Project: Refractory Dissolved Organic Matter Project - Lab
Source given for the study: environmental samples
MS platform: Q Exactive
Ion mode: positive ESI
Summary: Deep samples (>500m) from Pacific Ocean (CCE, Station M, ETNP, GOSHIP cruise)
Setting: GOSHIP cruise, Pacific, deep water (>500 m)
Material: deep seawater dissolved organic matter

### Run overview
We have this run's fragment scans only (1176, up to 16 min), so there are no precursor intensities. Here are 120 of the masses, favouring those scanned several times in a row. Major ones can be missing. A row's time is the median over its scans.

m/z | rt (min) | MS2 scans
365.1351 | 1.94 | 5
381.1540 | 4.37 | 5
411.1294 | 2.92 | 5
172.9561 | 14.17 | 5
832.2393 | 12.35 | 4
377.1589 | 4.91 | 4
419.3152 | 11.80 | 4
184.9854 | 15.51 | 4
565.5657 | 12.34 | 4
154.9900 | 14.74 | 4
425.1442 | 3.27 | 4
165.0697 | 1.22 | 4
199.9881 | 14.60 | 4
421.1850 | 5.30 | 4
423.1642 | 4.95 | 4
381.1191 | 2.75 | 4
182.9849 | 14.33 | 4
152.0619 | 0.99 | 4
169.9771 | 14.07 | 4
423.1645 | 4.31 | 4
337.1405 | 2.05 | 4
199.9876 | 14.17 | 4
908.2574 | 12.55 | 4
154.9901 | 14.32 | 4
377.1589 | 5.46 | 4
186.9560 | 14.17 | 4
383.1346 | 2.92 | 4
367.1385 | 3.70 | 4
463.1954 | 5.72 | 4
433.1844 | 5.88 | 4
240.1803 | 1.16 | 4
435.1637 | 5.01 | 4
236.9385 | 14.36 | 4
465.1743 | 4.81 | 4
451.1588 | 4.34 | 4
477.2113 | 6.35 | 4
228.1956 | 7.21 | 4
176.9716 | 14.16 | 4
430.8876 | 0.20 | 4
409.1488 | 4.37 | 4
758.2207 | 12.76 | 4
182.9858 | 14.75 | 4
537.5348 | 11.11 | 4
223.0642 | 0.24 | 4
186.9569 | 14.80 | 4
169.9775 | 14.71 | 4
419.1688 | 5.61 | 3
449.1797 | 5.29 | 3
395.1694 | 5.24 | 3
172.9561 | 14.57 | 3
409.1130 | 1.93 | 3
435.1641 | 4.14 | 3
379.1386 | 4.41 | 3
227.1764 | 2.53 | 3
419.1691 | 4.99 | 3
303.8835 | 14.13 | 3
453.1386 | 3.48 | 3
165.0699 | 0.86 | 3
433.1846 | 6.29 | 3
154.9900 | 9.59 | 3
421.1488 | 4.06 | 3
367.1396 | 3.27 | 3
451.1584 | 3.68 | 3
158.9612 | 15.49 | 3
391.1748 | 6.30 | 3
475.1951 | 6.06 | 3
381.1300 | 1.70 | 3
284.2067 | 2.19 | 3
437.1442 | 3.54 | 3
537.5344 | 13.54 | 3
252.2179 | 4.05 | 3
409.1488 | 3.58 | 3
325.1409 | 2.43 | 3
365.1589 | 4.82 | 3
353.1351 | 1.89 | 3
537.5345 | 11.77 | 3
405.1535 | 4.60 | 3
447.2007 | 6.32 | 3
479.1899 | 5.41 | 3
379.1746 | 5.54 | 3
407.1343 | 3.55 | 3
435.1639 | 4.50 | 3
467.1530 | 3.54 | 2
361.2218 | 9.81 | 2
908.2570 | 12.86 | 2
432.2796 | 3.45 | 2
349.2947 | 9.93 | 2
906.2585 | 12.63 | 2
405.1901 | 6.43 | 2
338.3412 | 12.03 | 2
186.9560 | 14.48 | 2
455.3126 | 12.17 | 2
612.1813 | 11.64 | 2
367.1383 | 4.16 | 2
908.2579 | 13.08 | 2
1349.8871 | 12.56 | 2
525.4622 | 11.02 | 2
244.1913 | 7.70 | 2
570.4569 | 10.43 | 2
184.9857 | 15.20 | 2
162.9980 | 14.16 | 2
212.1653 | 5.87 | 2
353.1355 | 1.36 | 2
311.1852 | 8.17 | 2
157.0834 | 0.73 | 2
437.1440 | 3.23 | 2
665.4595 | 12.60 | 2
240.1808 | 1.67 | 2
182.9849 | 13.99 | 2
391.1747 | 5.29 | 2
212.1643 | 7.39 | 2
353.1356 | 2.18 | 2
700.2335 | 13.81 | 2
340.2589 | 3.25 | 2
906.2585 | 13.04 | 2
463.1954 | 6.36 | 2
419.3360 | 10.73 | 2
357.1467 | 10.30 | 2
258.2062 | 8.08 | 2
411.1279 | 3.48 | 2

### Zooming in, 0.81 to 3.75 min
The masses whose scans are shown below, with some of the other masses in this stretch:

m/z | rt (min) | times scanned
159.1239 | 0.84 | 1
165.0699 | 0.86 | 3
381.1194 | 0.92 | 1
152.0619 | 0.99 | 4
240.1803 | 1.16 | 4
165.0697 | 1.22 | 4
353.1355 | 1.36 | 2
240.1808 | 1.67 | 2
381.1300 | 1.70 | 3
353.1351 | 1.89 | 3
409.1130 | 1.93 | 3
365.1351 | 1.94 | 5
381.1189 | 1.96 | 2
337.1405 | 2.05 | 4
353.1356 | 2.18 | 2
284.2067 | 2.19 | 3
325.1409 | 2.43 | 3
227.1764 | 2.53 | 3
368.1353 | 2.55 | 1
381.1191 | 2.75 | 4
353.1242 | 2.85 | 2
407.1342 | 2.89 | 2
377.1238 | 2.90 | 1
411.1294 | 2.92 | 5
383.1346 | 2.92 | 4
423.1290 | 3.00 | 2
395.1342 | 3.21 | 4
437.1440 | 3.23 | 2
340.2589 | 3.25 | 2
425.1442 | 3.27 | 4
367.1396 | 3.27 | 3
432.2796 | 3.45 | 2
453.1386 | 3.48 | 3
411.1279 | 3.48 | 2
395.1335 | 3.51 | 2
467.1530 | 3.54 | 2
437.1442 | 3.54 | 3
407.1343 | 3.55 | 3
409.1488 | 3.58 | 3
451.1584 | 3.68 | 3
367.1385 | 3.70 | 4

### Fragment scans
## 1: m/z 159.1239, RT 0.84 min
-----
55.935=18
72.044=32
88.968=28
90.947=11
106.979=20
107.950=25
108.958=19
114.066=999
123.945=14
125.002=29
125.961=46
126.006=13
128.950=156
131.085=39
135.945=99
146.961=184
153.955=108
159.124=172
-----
Neutral losses: C2H7N to 114.066. By mass alone: 114.066 C4H8N3O+. No formula scored well. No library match.

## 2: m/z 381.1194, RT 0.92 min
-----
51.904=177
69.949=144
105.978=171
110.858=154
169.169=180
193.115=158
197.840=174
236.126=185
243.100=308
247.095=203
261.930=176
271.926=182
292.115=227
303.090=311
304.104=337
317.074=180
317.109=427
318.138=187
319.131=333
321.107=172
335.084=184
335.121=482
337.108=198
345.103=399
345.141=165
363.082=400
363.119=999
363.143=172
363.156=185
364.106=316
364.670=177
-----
Neutral losses: HCl to 345.141. By mass alone: 169.169 C10H21N2+. No formula scored well. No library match.

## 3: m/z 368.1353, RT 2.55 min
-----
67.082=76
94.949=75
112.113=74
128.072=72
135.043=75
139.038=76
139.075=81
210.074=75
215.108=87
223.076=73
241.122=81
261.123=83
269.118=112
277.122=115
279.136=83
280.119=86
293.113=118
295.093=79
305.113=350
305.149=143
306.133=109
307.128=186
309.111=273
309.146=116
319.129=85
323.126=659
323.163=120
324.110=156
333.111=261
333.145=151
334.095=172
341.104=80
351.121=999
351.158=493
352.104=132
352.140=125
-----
Reads as metal adduct ion. Estimated probability 0.70.

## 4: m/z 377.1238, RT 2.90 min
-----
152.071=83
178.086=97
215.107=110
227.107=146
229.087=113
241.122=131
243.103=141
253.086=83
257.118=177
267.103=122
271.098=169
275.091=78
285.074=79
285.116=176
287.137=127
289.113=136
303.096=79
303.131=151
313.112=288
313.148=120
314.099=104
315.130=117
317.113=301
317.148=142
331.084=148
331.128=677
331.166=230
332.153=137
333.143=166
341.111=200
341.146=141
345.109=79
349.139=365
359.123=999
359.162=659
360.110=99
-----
Neutral losses: HCl to 341.146. By mass alone: 152.071 C8H10NO2+. No formula scored well. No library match.

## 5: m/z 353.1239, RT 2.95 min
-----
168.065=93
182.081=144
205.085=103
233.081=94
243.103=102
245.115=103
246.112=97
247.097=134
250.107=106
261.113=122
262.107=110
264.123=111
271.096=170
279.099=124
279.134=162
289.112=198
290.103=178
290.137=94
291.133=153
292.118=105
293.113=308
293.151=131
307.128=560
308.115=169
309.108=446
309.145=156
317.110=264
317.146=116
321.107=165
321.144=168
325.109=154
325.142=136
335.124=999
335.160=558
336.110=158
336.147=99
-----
The ion is C17H21O8+. This scan alone may not settle the call.

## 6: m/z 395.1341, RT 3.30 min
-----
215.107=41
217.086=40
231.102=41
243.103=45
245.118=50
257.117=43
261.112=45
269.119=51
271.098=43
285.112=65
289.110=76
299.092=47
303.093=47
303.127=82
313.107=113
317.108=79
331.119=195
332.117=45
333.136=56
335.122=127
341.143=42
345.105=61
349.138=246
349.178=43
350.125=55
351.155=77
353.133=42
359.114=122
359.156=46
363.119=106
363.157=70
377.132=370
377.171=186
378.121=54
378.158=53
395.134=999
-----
Best ion formula, uncertain: C19H23O9+. This scan alone may not settle the call.

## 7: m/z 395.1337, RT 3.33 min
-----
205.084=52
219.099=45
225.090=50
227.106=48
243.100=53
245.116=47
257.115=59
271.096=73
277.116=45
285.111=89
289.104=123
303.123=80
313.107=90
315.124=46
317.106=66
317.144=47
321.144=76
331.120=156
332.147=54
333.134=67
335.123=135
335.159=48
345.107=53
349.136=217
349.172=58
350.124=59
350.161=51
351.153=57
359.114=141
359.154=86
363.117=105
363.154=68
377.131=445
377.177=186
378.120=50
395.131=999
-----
Best ion formula, uncertain: C19H23O9+. This scan alone may not settle the call.

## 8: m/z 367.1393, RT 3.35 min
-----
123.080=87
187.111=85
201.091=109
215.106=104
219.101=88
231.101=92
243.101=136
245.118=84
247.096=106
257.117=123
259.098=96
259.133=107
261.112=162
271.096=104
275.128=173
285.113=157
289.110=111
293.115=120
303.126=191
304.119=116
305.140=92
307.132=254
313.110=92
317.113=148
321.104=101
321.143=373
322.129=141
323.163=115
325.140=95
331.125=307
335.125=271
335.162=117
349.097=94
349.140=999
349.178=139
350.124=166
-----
Best ion formula, uncertain: C18H23O8+. This scan alone may not settle the call.

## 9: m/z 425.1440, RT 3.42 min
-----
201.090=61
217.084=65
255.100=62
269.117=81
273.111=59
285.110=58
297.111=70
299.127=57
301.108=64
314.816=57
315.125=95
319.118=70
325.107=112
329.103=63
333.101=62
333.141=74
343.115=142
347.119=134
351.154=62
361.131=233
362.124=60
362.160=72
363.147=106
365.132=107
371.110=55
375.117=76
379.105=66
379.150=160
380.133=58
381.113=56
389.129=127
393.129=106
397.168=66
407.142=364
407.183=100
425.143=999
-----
Neutral losses: 3 H2O to 371.110. No formula scored well. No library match.

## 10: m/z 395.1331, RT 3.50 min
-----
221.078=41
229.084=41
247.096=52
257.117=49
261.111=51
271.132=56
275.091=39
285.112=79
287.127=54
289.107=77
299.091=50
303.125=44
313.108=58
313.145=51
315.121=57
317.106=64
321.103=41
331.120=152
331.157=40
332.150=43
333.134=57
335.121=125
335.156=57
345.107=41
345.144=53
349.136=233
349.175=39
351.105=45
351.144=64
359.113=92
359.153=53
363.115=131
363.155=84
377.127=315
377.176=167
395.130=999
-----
Best ion formula, uncertain: C19H23O9+. This scan alone may not settle the call.

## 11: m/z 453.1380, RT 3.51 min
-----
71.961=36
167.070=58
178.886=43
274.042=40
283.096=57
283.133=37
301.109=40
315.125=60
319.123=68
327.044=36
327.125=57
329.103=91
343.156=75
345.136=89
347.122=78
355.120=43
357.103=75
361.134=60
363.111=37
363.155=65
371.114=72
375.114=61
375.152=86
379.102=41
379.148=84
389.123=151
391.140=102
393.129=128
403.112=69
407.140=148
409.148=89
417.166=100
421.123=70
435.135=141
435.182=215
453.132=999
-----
Neutral losses: CO2 to 409.148, CH2O2 + H2O to 389.123. By mass alone: 167.070 C9H11O3+. No formula scored well. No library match.

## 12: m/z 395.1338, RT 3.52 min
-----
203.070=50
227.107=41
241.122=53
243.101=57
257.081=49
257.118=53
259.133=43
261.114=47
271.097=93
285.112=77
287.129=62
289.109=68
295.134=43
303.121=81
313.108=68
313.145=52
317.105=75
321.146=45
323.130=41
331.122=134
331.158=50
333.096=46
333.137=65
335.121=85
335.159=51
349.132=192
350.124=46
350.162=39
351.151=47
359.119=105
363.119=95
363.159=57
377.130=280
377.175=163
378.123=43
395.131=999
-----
Likely formula C19H22O9 ([M+H]+, ion C19H23O9+).

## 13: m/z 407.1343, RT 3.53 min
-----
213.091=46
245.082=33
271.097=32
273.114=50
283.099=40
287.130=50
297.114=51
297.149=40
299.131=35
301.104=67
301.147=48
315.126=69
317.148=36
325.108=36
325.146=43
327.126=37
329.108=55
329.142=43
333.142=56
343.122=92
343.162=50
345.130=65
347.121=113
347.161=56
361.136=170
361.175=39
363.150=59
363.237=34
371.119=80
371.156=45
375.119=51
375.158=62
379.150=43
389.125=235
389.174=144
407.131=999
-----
Best ion formula, uncertain: C20H23O9+. This scan alone may not settle the call.

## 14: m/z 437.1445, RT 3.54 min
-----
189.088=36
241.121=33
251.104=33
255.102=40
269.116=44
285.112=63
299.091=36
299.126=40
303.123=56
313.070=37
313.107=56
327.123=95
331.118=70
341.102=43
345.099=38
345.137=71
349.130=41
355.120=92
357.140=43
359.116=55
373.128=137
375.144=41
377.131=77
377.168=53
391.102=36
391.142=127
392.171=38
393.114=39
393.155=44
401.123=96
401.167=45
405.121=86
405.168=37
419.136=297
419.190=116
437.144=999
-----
Best ion formula, uncertain: C21H25O10+.

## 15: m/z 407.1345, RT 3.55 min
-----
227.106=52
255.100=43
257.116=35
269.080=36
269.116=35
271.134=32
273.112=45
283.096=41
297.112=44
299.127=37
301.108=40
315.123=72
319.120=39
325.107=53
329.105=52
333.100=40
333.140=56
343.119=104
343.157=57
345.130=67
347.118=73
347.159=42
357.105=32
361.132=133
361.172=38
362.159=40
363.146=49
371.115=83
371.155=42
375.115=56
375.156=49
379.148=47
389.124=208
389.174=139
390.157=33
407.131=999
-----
Best ion formula, uncertain: C20H23O9+. This scan alone may not settle the call.

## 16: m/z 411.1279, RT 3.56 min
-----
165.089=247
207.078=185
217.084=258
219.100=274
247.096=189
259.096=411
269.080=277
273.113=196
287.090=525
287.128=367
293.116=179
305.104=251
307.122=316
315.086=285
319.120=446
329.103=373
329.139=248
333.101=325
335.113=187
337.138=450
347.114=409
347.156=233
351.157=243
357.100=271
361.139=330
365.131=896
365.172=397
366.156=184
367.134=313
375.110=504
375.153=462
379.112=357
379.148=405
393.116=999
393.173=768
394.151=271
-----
Best ion formula, uncertain: C19H23O10+.

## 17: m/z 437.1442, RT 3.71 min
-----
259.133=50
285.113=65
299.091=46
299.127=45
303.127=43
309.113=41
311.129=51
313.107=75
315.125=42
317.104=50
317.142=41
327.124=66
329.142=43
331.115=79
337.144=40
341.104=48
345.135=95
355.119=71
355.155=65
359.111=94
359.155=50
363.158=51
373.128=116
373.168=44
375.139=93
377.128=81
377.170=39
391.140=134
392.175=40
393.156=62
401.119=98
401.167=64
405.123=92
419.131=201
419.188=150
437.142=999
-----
Best ion formula, uncertain: C21H25O10+. This scan alone may not settle the call.

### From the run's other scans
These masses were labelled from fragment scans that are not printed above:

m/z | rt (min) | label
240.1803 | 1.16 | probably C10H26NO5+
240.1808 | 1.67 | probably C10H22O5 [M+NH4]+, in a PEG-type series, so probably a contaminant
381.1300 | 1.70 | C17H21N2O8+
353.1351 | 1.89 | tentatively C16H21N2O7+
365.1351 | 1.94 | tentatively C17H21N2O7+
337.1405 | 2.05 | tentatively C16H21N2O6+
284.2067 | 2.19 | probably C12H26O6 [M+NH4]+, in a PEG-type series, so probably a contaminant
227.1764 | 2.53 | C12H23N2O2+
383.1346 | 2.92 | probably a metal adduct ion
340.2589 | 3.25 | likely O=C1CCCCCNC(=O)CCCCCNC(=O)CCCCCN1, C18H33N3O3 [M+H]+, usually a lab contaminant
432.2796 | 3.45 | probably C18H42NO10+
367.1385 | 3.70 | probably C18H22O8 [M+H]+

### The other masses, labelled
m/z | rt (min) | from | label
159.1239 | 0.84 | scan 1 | unlabelled
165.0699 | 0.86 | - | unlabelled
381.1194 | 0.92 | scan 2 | unlabelled
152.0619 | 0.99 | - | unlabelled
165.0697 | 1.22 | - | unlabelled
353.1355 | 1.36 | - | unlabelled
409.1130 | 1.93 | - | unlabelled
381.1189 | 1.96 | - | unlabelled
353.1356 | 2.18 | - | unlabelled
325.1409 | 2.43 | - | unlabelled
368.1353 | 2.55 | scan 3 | probably a metal adduct ion
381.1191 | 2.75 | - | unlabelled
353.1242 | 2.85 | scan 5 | probably C17H21O8+
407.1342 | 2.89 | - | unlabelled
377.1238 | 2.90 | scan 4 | unlabelled
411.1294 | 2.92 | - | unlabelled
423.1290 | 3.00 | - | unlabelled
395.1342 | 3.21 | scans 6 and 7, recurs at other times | tentatively C19H23O9+ (perhaps background, or a peak's tail)
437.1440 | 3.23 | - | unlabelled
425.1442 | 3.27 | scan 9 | unlabelled
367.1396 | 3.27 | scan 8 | tentatively C18H23O8+
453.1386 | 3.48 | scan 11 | unlabelled
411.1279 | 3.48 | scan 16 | tentatively C19H23O10+
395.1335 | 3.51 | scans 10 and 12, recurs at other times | probably C19H22O9 [M+H]+ (perhaps background, or a peak's tail)
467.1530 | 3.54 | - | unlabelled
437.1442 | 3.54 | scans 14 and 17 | tentatively C21H25O10+
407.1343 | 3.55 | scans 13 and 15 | tentatively C20H23O9+
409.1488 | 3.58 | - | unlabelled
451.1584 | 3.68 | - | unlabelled